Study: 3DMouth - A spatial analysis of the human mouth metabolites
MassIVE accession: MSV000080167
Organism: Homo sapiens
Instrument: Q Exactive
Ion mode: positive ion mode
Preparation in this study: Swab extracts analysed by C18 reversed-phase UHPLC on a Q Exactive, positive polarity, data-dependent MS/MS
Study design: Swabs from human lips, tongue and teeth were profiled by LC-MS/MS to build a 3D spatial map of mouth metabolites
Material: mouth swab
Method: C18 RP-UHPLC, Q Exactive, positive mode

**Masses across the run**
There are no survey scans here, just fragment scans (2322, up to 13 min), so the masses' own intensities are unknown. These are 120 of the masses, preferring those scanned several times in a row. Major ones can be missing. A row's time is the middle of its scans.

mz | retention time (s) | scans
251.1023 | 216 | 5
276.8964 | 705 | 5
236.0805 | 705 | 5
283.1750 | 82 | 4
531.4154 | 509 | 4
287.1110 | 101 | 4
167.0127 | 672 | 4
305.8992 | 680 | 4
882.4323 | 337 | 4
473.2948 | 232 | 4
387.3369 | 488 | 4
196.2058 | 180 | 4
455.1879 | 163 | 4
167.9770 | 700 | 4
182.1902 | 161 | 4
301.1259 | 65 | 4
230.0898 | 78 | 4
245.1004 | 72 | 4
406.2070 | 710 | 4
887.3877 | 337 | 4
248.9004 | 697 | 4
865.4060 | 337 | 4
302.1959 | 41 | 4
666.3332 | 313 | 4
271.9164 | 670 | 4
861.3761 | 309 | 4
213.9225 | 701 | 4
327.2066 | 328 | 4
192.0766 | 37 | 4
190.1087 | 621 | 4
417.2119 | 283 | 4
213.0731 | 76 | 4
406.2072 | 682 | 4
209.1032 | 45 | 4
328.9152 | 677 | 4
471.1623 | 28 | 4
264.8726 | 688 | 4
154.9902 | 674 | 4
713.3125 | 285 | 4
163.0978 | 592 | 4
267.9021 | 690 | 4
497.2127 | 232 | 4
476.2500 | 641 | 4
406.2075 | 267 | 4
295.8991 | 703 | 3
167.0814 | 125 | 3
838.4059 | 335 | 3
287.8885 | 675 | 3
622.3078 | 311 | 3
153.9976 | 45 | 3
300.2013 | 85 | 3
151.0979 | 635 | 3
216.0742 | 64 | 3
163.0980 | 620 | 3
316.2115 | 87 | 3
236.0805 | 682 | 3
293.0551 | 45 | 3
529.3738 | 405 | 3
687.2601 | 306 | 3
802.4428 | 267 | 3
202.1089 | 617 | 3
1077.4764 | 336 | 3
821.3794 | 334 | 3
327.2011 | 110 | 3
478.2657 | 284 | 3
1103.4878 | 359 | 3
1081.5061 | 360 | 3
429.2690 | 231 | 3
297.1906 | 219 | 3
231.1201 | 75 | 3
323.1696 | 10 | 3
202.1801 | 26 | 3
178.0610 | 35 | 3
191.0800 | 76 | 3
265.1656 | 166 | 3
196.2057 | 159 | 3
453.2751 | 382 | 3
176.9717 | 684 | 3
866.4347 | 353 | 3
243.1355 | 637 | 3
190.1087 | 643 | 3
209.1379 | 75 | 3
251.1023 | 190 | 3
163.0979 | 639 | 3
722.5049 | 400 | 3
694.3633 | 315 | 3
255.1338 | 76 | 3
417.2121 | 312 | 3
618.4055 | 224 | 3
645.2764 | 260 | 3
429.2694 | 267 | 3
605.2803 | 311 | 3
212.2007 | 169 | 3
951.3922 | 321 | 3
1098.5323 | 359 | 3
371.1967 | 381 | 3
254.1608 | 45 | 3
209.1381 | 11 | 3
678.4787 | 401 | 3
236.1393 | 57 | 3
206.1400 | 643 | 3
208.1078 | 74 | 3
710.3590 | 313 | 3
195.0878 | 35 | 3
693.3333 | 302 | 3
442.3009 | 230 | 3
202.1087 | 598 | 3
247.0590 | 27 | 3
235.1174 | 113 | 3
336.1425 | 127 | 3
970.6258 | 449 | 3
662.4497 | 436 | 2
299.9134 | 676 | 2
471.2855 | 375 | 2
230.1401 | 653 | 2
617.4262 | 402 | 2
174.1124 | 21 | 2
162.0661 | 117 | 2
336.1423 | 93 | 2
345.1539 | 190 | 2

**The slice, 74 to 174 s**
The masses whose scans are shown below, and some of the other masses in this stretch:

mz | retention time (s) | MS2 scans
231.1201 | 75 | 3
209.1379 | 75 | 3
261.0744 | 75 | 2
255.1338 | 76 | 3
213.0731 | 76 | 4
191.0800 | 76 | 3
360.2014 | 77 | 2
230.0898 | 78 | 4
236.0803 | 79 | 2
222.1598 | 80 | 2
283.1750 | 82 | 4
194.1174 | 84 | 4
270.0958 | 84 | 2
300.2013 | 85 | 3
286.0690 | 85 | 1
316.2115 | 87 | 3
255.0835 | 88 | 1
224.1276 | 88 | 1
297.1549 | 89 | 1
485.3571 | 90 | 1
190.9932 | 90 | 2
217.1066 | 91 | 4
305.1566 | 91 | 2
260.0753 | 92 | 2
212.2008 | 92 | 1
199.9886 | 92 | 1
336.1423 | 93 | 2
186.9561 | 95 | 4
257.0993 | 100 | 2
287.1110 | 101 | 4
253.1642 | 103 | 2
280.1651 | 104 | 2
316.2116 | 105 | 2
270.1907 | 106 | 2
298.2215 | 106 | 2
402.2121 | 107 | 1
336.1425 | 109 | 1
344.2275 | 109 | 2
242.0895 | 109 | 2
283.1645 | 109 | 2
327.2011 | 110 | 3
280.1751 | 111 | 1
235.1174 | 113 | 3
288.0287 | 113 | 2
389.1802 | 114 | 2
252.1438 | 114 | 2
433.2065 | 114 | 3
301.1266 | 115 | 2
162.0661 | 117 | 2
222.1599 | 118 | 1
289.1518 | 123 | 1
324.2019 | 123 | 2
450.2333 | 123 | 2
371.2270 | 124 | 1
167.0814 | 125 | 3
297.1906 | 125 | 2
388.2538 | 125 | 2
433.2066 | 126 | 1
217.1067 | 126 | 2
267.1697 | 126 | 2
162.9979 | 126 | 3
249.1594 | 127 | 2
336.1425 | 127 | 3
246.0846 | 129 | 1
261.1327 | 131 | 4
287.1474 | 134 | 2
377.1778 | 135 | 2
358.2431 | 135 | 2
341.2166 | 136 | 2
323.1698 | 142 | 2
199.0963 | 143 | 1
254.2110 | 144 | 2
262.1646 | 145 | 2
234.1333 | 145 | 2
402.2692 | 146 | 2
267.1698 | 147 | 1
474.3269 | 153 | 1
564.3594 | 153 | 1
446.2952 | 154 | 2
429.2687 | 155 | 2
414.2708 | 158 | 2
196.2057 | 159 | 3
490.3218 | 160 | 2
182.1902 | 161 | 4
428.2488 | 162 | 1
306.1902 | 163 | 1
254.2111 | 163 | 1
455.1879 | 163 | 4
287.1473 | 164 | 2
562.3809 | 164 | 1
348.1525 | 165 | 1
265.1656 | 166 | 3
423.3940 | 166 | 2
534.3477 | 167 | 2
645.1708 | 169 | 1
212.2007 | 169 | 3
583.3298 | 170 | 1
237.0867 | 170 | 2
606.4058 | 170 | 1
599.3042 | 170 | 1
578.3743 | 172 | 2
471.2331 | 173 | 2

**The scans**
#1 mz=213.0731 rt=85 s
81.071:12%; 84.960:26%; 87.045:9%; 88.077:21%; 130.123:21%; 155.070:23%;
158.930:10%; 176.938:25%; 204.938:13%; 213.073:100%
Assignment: Best ion formula, uncertain: C8H14NaO5+. This scan alone may not settle the call.

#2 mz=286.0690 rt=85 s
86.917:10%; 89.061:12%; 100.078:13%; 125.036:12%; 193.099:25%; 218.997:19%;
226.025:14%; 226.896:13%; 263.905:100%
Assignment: Reads as inorganic or metal-containing ion. This scan alone may not settle the call. Confidence 0.78.

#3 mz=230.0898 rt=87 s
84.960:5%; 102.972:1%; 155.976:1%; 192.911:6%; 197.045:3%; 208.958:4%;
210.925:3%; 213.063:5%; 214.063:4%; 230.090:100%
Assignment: Ion formula C10H13N3NaO2+; adduct and structure open. This ion alone may not settle the call.

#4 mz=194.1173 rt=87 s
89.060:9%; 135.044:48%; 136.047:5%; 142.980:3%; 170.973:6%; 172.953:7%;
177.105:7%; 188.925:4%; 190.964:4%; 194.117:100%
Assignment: Ion formula C11H16NO2+; adduct and structure open. This scan alone may not settle the call. Confidence 0.97.
Peak assignments: 135.044 C8H7O2+ (loss of C3H9N); 194.117 C11H16NO2+ (precursor)

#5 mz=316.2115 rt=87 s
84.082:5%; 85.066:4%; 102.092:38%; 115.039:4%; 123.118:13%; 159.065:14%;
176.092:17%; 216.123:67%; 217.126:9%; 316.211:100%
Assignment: Tentatively COC(=O)CCC(=O)OCCN1C(C)(C)CC(O)CC1(C)C (C16H29NO5, [M+H]+). Confidence 0.64.
Ranked candidates for C16H29NO5 [M+H]+: COC(=O)CCC(=O)OCCN1C(C)(C)CC(O)CC1(C)C 0.64; C=C(CC(=O)OC)OOCCN1C(C)(C)CC(O)CC1(C)C 0.06; COC(=O)CCC(=O)OCCN1C(C)(C)CCC(O)C1(C)C 0.03; not listed 0.27
Peak assignments: 102.092 C5H12NO+; 115.039 C5H7O3+; 159.065 C7H11O4+; 176.092 C7H14NO4+; 216.123 C10H18NO4+; 316.211 C16H30NO5+ (precursor)

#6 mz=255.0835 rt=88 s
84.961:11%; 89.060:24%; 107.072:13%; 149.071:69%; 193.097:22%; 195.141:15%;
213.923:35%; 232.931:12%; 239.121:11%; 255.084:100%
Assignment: Best ion formula, uncertain: C10H16NaO6+. This ion alone may not settle the call. Some main peaks are unassigned, so the spectrum may be mixed.

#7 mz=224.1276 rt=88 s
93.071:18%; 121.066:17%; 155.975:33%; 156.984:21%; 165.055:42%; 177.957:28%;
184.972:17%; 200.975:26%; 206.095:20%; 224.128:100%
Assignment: Best ion formula, uncertain: C12H18NO3+. This scan alone may not settle the call.

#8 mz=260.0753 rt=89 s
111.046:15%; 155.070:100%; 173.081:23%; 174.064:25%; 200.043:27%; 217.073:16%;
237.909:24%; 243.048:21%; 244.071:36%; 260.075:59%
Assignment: Ion C9H11N5NaO3+, likely [M+Na]+ of C9H11N5O3; structure open. This scan alone may not settle the call. Confidence 0.71.
Peak assignments: 173.081 C7H10N4Na+ (loss of C2HNO3); 174.064 C7H9N3NaO+ (loss of C2H2N2O2); 200.043 C8H7N3NaO2+ (loss of CH4N2O); 243.048 C9H8N4NaO3+ (loss of NH3); 260.075 C9H11N5NaO3+ (precursor)

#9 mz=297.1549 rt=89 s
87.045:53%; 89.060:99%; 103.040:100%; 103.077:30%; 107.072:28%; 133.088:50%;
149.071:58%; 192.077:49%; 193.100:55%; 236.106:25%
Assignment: Best ion formula, uncertain: C12H25O8+. This scan alone may not settle the call.

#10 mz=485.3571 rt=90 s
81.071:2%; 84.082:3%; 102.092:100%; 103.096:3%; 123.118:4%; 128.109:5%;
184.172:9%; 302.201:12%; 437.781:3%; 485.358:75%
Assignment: Likely CC1(C)CC(OC(=O)CCC(=O)OC2CC(C)(C)N(CCO)C(C)(C)C2)CC(C)(C)N1CCO (C26H48N2O6, [M+H]+). Confidence 0.72.
Ranked candidates for C26H48N2O6 [M+H]+: CC1(C)CC(OC(=O)CCC(=O)OC2CC(C)(C)N(CCO)C(C)(C)C2)CC(C)(C)N1CCO 0.72; CCON1C(C)(C)CC(OC(=O)CCC(=O)OC2CC(C)(C)N(OCC)C(C)(C)C2)CC1(C)C 0.04; not listed 0.24
Peak assignments: 102.092 C5H12NO+; 123.118 C9H15+; 485.358 C26H49N2O6+ (precursor)

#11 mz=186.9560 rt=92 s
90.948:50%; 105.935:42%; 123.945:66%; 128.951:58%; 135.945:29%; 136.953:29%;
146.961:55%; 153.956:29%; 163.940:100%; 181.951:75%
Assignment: Reads as inorganic or metal-containing ion. Confidence 0.80.

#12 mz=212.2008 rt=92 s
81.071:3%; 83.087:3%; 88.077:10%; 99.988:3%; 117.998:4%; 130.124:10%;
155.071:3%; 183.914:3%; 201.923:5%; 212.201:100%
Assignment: Ion formula C13H26NO+; adduct and structure open. This scan alone may not settle the call.

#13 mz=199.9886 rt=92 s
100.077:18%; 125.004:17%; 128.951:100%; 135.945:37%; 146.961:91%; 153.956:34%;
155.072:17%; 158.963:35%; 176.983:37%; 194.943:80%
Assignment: Reads as inorganic or metal-containing ion. Confidence 0.80.

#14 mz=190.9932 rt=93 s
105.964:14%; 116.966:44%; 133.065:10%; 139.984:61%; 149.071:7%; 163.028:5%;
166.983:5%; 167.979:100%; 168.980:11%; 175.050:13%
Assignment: Reads as inorganic or metal-containing ion. Confidence 0.80.

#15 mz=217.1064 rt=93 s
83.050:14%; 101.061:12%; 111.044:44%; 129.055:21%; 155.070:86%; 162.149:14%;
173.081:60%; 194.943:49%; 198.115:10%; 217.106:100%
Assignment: Likely Lactone G (AA-DEG), O=C1CCCCC(=O)OCCOCCO1 (C10H16O5, [M+H]+). This scan alone may not settle the call. Confidence 0.70.
Ranked candidates for C10H16O5 [M+H]+: Lactone G (AA-DEG), O=C1CCCCC(=O)OCCOCCO1 0.70; not listed 0.30
Peak assignments: 83.050 C5H7O+; 111.044 C6H7O2+; 129.055 C6H9O3+ (loss of C4H8O2); 173.081 C8H13O4+ (loss of C2H4O); 217.106 C10H17O5+ (precursor)

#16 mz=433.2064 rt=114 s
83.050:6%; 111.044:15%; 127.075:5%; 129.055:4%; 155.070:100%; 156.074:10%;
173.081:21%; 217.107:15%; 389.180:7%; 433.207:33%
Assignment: Tentatively 1,4,7,14,17,20-hexaoxacyclohexacosane-8,13,21,26-tetrone, O=C1CCCCC(=O)OCCOCCOC(=O)CCCCC(=O)OCCOCCO1 (C20H32O10, [M+H]+). Confidence 0.67.
Ranked candidates for C20H32O10 [M+H]+: 1,4,7,14,17,20-hexaoxacyclohexacosane-8,13,21,26-tetrone, O=C1CCCCC(=O)OCCOCCOC(=O)CCCCC(=O)OCCOCCO1 0.67; not listed 0.33
Peak assignments: 83.050 C5H7O+; 111.044 C6H7O2+; 127.075 C7H11O2+; 129.055 C6H9O3+; 173.081 C8H13O4+; 217.107 C10H17O5+; 389.180 C18H29O9+ (loss of C2H4O); 433.207 C20H33O10+ (precursor)

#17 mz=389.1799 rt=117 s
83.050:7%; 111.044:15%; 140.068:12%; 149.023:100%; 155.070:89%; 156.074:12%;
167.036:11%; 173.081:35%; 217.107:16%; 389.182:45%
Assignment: Tentatively 1,4,7,14,17-pentaoxacyclotricosane-8,13,18,23-tetrone, O=C1CCCCC(=O)OCCOC(=O)CCCCC(=O)OCCOCCO1 (C18H28O9, [M+H]+). Confidence 0.64.
Ranked candidates for C18H28O9 [M+H]+: 1,4,7,14,17-pentaoxacyclotricosane-8,13,18,23-tetrone, O=C1CCCCC(=O)OCCOC(=O)CCCCC(=O)OCCOCCO1 0.64; not listed 0.36
Peak assignments: 83.050 C5H7O+; 111.044 C6H7O2+; 149.023 C8H5O3+; 173.081 C8H13O4+; 217.107 C10H17O5+; 389.182 C18H29O9+ (precursor)

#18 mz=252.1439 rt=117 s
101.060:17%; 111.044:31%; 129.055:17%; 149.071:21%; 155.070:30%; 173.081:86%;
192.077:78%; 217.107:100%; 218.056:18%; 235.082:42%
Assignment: [M+NH4]+ of C10H18O6; a weak lead is 6-[2-(2-hydroxyethoxy)ethoxy]-6-oxohexanoic acid, O=C(O)CCCCC(=O)OCCOCCO or something close to it. Confidence 0.52.
Ranked candidates for C10H18O6 [M+NH4]+: 6-[2-(2-hydroxyethoxy)ethoxy]-6-oxohexanoic acid, O=C(O)CCCCC(=O)OCCOCCO 0.41; bis(2-hydroxyethyl) hexanedioate, O=C(CCCCC(=O)OCCO)OCCO 0.22; bis(2-hydroxyethyl) 3-methylpentanedioate, CC(CC(=O)OCCO)CC(=O)OCCO 0.04; not listed 0.33
Peak assignments: 101.060 C5H9O2+; 111.044 C6H7O2+; 129.055 C6H9O3+; 173.081 C8H13O4+; 217.107 C10H17O5+ (loss of H2O + NH3)

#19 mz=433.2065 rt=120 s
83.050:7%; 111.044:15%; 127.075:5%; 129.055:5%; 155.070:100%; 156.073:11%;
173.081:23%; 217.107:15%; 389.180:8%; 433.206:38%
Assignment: Tentatively 1,4,7,14,17,20-hexaoxacyclohexacosane-8,13,21,26-tetrone, O=C1CCCCC(=O)OCCOCCOC(=O)CCCCC(=O)OCCOCCO1 (C20H32O10, [M+H]+). Confidence 0.67.
Ranked candidates for C20H32O10 [M+H]+: 1,4,7,14,17,20-hexaoxacyclohexacosane-8,13,21,26-tetrone, O=C1CCCCC(=O)OCCOCCOC(=O)CCCCC(=O)OCCOCCO1 0.67; not listed 0.33
Peak assignments: 83.050 C5H7O+; 111.044 C6H7O2+; 127.075 C7H11O2+; 129.055 C6H9O3+; 173.081 C8H13O4+; 217.107 C10H17O5+; 389.180 C18H29O9+ (loss of C2H4O); 433.206 C20H33O10+ (precursor)

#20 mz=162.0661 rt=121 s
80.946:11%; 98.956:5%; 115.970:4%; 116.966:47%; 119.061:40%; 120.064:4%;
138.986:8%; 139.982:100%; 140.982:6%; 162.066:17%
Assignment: Ion C8H8N3O+, likely [M+H]+ of C8H7N3O; structure open. Some main peaks are unassigned, so the spectrum may be mixed.

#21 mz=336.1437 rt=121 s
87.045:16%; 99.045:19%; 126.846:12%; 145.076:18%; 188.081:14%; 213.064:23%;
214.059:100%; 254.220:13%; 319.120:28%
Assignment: By mass alone: 145.076 C9H9N2+, 99.045 C5H7O2+, 87.045 C4H7O2+.

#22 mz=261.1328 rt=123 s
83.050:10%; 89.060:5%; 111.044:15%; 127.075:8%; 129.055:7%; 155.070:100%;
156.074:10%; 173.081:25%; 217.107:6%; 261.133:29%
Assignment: Likely magnesium adduct ion: MgC12H19N3O2+. Confidence 0.65.

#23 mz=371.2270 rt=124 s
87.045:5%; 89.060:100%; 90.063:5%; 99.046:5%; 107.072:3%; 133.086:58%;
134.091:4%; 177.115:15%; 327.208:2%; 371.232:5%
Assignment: C16H34O9, seen as [M+H]+; assigned to Octaethylene glycol, OCCOCCOCCOCCOCCOCCOCCOCCO. Confidence 0.92.
Ranked candidates for C16H34O9 [M+H]+: Octaethylene glycol, OCCOCCOCCOCCOCCOCCOCCOCCO 0.92; not listed 0.08
Peak assignments: 87.045 C4H7O2+; 89.060 C4H9O2+ (piece *CCOCCO); 371.232 C16H35O9+ (precursor)

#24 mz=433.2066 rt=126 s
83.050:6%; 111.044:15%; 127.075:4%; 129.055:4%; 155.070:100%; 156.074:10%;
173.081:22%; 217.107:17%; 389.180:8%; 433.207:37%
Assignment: Tentatively 1,4,7,14,17,20-hexaoxacyclohexacosane-8,13,21,26-tetrone, O=C1CCCCC(=O)OCCOCCOC(=O)CCCCC(=O)OCCOCCO1 (C20H32O10, [M+H]+). Confidence 0.67. Class: Carboxylic acids and derivatives.
Ranked candidates for C20H32O10 [M+H]+: 1,4,7,14,17,20-hexaoxacyclohexacosane-8,13,21,26-tetrone, O=C1CCCCC(=O)OCCOCCOC(=O)CCCCC(=O)OCCOCCO1 0.67; not listed 0.33
Peak assignments: 83.050 C5H7O+; 111.044 C6H7O2+; 127.075 C7H11O2+; 129.055 C6H9O3+; 173.081 C8H13O4+; 217.107 C10H17O5+; 389.180 C18H29O9+ (loss of C2H4O); 433.207 C20H33O10+ (precursor)

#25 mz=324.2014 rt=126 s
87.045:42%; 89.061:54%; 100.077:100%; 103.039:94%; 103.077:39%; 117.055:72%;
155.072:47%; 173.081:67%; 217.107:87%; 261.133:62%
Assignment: Ion formula C14H30NO7+; adduct and structure open. Confidence 0.95.
Peak assignments: 103.039 C4H7O3+; 117.055 C5H9O3+; 173.081 C8H13O4+; 261.133 C12H21O6+

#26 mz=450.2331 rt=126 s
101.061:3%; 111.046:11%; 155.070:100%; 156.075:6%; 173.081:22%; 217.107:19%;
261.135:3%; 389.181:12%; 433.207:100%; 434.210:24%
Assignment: Likely 1,4,7,14,17,20-hexaoxacyclohexacosane-8,13,21,26-tetrone, O=C1CCCCC(=O)OCCOCCOC(=O)CCCCC(=O)OCCOCCO1 (C20H32O10, [M+NH4]+). Confidence 0.74.
Ranked candidates for C20H32O10 [M+NH4]+: 1,4,7,14,17,20-hexaoxacyclohexacosane-8,13,21,26-tetrone, O=C1CCCCC(=O)OCCOCCOC(=O)CCCCC(=O)OCCOCCO1 0.74; not listed 0.26
Peak assignments: 173.081 C8H13O4+; 217.107 C10H17O5+; 389.181 C18H29O9+ (loss of C2H7NO); 433.207 C20H33O10+ (loss of NH3)

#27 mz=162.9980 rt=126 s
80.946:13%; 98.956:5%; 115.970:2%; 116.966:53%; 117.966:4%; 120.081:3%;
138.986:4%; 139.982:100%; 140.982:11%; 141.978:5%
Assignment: Reads as inorganic or metal-containing ion. Confidence 0.80.

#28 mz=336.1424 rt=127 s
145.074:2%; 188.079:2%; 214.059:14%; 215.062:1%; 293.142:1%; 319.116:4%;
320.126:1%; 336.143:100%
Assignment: Ion C16H19N5NaO2+, likely [M+Na]+ of C16H19N5O2; structure open. Confidence 0.88.
Peak assignments: 145.074 C7H10N2Na+; 188.079 C8H11N3NaO+; 214.059 C9H9N3NaO2+; 319.116 C16H16N4NaO2+ (loss of NH3); 336.143 C16H19N5NaO2+ (precursor)

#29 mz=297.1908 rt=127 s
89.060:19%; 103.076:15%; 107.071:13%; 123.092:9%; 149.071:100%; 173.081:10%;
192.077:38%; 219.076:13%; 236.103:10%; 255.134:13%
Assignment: Ion formula C13H29O7+; adduct and structure open. This scan alone may not settle the call. Some main peaks are unassigned, so the spectrum may be mixed.

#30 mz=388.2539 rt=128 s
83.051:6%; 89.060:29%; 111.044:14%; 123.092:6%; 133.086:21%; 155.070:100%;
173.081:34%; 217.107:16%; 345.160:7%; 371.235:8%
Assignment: Appears at about the same time as scan 23, and the two masses fit one molecule, C16H34O9, as [M+H]+ there and [M+NH4]+ here. Tentatively Octaethylene glycol, OCCOCCOCCOCCOCCOCCOCCOCCO (C16H34O9, [M+NH4]+). Confidence 0.52.
Ranked candidates for C16H34O9 [M+NH4]+: Octaethylene glycol, OCCOCCOCCOCCOCCOCCOCCOCCO 0.52; not listed 0.48
Peak assignments: 89.060 C4H9O2+; 111.044 C6H7O2+; 173.081 C8H13O4+

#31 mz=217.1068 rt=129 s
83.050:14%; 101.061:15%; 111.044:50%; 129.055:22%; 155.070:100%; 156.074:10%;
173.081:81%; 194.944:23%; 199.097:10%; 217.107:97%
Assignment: Tentatively Lactone G (AA-DEG), O=C1CCCCC(=O)OCCOCCO1 (C10H16O5, [M+H]+). Confidence 0.62.
Ranked candidates for C10H16O5 [M+H]+: Lactone G (AA-DEG), O=C1CCCCC(=O)OCCOCCO1 0.62; not listed 0.38
Peak assignments: 83.050 C5H7O+; 111.044 C6H7O2+; 129.055 C6H9O3+ (loss of C4H8O2); 173.081 C8H13O4+ (loss of C2H4O); 199.097 C10H15O4+ (loss of H2O); 217.107 C10H17O5+ (precursor)

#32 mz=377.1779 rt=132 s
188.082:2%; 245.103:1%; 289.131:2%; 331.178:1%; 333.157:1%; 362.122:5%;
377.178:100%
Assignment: Ion formula C15H30NaO9+; adduct and structure open. This ion alone may not settle the call.

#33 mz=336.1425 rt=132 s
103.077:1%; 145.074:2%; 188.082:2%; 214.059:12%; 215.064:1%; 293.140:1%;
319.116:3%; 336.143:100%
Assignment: Best ion formula, uncertain: C16H19N5NaO2+. This ion alone may not settle the call. Confidence 0.72.
Peak assignments: 145.074 C7H10N2Na+; 188.082 C10H10N3O+; 214.059 C9H9N3NaO2+; 293.140 C15H18N4NaO+ (loss of HNCO); 319.116 C16H16N4NaO2+ (loss of NH3); 336.143 C16H19N5NaO2+ (precursor)

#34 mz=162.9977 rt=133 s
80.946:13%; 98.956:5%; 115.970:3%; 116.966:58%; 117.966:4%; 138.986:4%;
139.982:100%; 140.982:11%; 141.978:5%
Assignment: Reads as inorganic or metal-containing ion. Confidence 0.80.

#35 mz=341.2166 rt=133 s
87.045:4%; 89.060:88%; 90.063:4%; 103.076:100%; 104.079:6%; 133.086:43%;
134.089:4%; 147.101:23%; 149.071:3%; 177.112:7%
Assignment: [M+H]+ of C15H32O8; a weak lead is COCCOCCOCCOCCOCCOCCOCCO or something close to it. Confidence 0.52. Class: Organooxygen compounds.
Ranked candidates for C15H32O8 [M+H]+: COCCOCCOCCOCCOCCOCCOCCO 0.41; not listed 0.59
Peak assignments: 87.045 C4H7O2+; 89.060 C4H9O2+; 103.076 C5H11O2+; 147.101 C7H15O3+; 177.112 C8H17O4+

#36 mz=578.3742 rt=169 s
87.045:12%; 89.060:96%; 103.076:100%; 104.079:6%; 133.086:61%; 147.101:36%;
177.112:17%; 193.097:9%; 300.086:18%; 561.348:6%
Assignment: Likely COCCOCCOCCOCCOCCOCCOCCOCCOCCOCCOCCOCCO (C25H52O13, [M+NH4]+). Confidence 0.70. Class: Organooxygen compounds.
Ranked candidates for C25H52O13 [M+NH4]+: COCCOCCOCCOCCOCCOCCOCCOCCOCCOCCOCCOCCO 0.70; not listed 0.30
Peak assignments: 87.045 C4H7O2+; 89.060 C4H9O2+; 103.076 C5H11O2+ (piece *CCOCCOC); 147.101 C7H15O3+ (piece *CCOCCOCCOC); 177.112 C8H17O4+; 561.348 C25H53O13+ (loss of NH3)

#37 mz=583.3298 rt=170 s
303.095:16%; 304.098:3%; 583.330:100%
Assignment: Comes out with scan 36, and together they fit one molecule, C25H52O13, as [M+NH4]+ there and [M+Na]+ here. Tentatively COCCOCCOCCOCCOCCOCCOCCOCCOCCOCCOCCOCCO (C25H52O13, [M+Na]+). This ion alone may not settle the call. Confidence 0.65.
Peak assignments: 303.095 C9H19O11+; 583.330 C25H52NaO13+ (precursor)

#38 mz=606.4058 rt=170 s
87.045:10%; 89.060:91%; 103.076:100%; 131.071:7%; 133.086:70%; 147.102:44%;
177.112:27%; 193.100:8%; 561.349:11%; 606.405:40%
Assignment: Ion C27H60NO13+, likely [M+NH4]+ of C27H56O13; structure open. Confidence 0.73.
Ranked candidates for C27H56O13 [M+NH4]+: CCOCCOCCOCCOCCOCCOCCOCCOCCOCCOCCOCCOCCOC 0.40; CCCOCCOCCOCCOCCOCCOCCOCCOCCOCCOCCOCCOCCO 0.06; not listed 0.54
Peak assignments: 87.045 C4H7O2+; 89.060 C4H9O2+; 103.076 C5H11O2+; 131.071 C6H11O3+; 147.102 C7H15O3+; 177.112 C8H17O4+; 561.349 C25H53O13+ (loss of C2H7N); 606.405 C27H60NO13+ (precursor)

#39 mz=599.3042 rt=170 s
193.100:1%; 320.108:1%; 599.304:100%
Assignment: Comes out with scan 36, and together they fit one molecule, C25H52O13, as [M+NH4]+ there and [M+K]+ here. The ion is then C25H52KO13+.

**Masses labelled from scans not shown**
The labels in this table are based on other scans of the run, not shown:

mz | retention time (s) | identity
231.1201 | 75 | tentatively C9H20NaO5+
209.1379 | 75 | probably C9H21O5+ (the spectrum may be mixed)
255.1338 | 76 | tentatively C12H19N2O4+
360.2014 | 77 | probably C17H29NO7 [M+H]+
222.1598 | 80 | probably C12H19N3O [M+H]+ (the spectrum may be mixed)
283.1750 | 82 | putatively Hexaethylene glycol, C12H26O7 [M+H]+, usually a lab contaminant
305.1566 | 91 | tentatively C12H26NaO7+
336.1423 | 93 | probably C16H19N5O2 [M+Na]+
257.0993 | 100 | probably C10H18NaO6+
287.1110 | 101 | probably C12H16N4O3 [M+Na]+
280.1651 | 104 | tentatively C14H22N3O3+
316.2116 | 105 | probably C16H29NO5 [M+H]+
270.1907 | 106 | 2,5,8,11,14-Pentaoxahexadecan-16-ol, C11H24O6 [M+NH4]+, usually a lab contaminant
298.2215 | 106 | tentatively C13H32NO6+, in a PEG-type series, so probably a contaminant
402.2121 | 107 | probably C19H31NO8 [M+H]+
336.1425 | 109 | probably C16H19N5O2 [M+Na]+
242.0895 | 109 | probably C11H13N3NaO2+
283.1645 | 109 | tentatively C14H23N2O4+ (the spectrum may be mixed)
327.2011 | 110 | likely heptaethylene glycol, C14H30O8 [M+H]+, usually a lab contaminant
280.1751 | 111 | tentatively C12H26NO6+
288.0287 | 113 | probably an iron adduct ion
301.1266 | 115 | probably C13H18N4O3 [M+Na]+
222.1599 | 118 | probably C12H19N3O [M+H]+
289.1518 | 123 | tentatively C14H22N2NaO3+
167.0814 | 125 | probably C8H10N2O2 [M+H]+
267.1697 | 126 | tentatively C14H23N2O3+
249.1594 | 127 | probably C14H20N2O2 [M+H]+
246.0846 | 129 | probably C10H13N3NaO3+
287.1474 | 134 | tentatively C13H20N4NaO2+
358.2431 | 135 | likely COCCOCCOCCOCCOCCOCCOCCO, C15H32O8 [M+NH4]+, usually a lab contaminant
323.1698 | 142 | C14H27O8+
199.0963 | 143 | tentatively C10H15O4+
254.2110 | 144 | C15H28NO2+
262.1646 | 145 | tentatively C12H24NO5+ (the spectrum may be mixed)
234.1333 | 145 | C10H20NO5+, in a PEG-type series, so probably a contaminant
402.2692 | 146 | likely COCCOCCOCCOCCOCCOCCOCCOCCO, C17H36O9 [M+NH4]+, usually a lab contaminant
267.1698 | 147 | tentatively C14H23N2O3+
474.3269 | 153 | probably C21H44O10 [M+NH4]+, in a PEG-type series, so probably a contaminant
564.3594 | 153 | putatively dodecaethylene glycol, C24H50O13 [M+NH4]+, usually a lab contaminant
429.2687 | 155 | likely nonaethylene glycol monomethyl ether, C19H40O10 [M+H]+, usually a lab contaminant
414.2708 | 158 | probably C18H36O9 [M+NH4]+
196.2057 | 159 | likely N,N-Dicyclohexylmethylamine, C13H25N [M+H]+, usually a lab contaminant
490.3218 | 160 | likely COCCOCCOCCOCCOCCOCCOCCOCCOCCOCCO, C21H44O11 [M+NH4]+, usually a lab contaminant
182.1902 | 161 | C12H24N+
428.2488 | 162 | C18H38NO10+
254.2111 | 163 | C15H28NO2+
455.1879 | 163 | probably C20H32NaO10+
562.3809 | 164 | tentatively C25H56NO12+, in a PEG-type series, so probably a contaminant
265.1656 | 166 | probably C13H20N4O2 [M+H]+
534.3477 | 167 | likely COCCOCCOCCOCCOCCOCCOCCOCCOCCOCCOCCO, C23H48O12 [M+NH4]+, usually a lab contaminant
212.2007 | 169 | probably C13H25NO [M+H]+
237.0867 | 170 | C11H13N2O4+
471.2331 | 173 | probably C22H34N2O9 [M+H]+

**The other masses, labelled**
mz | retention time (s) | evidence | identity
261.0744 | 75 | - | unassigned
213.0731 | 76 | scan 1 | tentatively C8H14NaO5+
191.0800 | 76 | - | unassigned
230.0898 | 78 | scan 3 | probably C10H13N3NaO2+
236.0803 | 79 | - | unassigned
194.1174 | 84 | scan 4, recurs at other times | probably C11H16NO2+ (perhaps background, or a peak's tail)
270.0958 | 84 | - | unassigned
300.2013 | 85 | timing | probably [M+NH4]+ of the molecule that gives 283.1750 (putatively Hexaethylene glycol), usually a lab contaminant
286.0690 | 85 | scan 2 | probably an inorganic or metal-containing ion
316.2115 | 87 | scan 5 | tentatively COC(=O)CCC(=O)OCCN1C(C)(C)CC(O)CC1(C)C, C16H29NO5 [M+H]+, usually a lab contaminant
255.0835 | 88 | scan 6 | tentatively C10H16NaO6+ (the spectrum may be mixed)
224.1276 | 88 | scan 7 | tentatively C12H18NO3+
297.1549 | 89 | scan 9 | tentatively C12H25O8+
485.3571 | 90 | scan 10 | likely CC1(C)CC(OC(=O)CCC(=O)OC2CC(C)(C)N(CCO)C(C)(C)C2)CC(C)(C)N1CCO, C26H48N2O6 [M+H]+, usually a lab contaminant
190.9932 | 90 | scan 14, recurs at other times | probably an inorganic or metal-containing ion (perhaps background, or a peak's tail)
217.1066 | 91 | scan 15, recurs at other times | likely Lactone G (AA-DEG), C10H16O5 [M+H]+, usually a lab contaminant (perhaps background, or a peak's tail)
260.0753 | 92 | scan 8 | probably C9H11N5O3 [M+Na]+
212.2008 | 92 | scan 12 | probably C13H26NO+
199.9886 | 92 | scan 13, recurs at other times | probably an inorganic or metal-containing ion (perhaps background, or a peak's tail)
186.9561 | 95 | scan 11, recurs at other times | probably an inorganic or metal-containing ion (perhaps background, or a peak's tail)
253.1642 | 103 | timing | probably [M+H]+ of the molecule that gives 270.1907 (2,5,8,11,14-Pentaoxahexadecan-16-ol), usually a lab contaminant
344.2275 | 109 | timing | probably [M+NH4]+ of the molecule that gives 327.2011 (likely heptaethylene glycol), usually a lab contaminant
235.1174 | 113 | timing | probably [M+H]+ of the molecule that gives 252.1438 (C10H18O6), usually a lab contaminant
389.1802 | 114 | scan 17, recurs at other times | tentatively 1,4,7,14,17-pentaoxacyclotricosane-8,13,18,23-tetrone, C18H28O9 [M+H]+, usually a lab contaminant (perhaps background, or a peak's tail)
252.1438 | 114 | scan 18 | tentatively 6-[2-(2-hydroxyethoxy)ethoxy]-6-oxohexanoic acid or an isomer, C10H18O6 [M+NH4]+, usually a lab contaminant
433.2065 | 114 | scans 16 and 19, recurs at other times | tentatively 1,4,7,14,17,20-hexaoxacyclohexacosane-8,13,21,26-tetrone, C20H32O10 [M+H]+, usually a lab contaminant (perhaps background, or a peak's tail)
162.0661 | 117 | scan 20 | probably C8H7N3O [M+H]+ (the spectrum may be mixed)
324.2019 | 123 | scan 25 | C14H30NO7+
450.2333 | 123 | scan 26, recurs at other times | likely 1,4,7,14,17,20-hexaoxacyclohexacosane-8,13,21,26-tetrone, C20H32O10 [M+NH4]+, usually a lab contaminant (perhaps background, or a peak's tail)
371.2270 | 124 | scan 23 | Octaethylene glycol, C16H34O9 [M+H]+, usually a lab contaminant
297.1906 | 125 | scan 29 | probably C13H29O7+ (the spectrum may be mixed)
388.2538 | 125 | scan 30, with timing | probably [M+NH4]+ of the molecule that gives 371.2270 (Octaethylene glycol), usually a lab contaminant
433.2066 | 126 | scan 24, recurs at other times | tentatively 1,4,7,14,17,20-hexaoxacyclohexacosane-8,13,21,26-tetrone, C20H32O10 [M+H]+, usually a lab contaminant (perhaps background, or a peak's tail)
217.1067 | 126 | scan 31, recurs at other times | tentatively Lactone G (AA-DEG), C10H16O5 [M+H]+, usually a lab contaminant (perhaps background, or a peak's tail)
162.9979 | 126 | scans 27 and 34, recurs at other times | probably an inorganic or metal-containing ion (perhaps background, or a peak's tail)
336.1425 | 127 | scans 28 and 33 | probably C16H19N5O2 [M+Na]+
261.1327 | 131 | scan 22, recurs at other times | probably a magnesium adduct ion (perhaps background, or a peak's tail)
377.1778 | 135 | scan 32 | probably C15H30NaO9+
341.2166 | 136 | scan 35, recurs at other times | tentatively COCCOCCOCCOCCOCCOCCOCCO or an isomer, C15H32O8 [M+H]+, usually a lab contaminant (perhaps background, or a peak's tail)
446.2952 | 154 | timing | probably [M+NH4]+ of the molecule that gives 429.2687 (likely nonaethylene glycol monomethyl ether), usually a lab contaminant
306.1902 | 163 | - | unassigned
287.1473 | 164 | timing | probably [M+Na]+ of the molecule that gives 265.1656 (C13H20N4O2)
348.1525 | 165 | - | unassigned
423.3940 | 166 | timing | probably [2M+H]+ of the molecule that gives 212.2007 (C13H25NO)
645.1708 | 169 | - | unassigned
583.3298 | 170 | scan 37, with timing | probably [M+Na]+ of the molecule that gives 578.3743 (likely COCCOCCOCCOCCOCCOCCOCCOCCOCCOCCOCCOCCO), usually a lab contaminant
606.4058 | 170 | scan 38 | probably C27H56O13 [M+NH4]+, in a PEG-type series, so probably a contaminant
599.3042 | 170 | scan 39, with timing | probably [M+K]+ of the molecule that gives 578.3743 (likely COCCOCCOCCOCCOCCOCCOCCOCCOCCOCCOCCOCCO), usually a lab contaminant
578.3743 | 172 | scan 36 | likely COCCOCCOCCOCCOCCOCCOCCOCCOCCOCCOCCOCCO, C25H52O13 [M+NH4]+, usually a lab contaminant

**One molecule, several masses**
- At 82 s, 2 masses probably come from one molecule, putatively Hexaethylene glycol (C12H26O7), usually a lab contaminant: 283.1750 [M+H]+ and 300.2013 [M+NH4]+.
- At 106 s, 2 masses probably come from one molecule, 2,5,8,11,14-Pentaoxahexadecan-16-ol (C11H24O6), usually a lab contaminant: 270.1907 [M+NH4]+ and 253.1642 [M+H]+.
- At 110 s, 2 masses probably come from one molecule, likely heptaethylene glycol (C14H30O8), usually a lab contaminant: 327.2011 [M+H]+ and 344.2275 [M+NH4]+.
- At 114 s, 2 masses probably come from one molecule, tentatively 6-[2-(2-hydroxyethoxy)ethoxy]-6-oxohexanoic acid or an isomer (C10H18O6), usually a lab contaminant: 252.1438 [M+NH4]+ and 235.1174 [M+H]+.
- At 124 s, 2 masses probably come from one molecule, Octaethylene glycol (C16H34O9), usually a lab contaminant: 371.2270 [M+H]+ and 388.2538 [M+NH4]+.
- At 155 s, 2 masses probably come from one molecule, likely nonaethylene glycol monomethyl ether (C19H40O10), usually a lab contaminant: 429.2687 [M+H]+ and 446.2952 [M+NH4]+.
- At 166 s, 2 masses probably come from one molecule, C13H20N4O2: 265.1656 [M+H]+ and 287.1473 [M+Na]+.
- At 169 s, 2 masses probably come from one molecule, C13H25NO: 212.2007 [M+H]+ and 423.3940 [2M+H]+.
- At 172 s, 3 masses probably come from one molecule, likely COCCOCCOCCOCCOCCOCCOCCOCCOCCOCCOCCOCCO (C25H52O13), usually a lab contaminant: 578.3743 [M+NH4]+, 583.3298 [M+Na]+ and 599.3042 [M+K]+.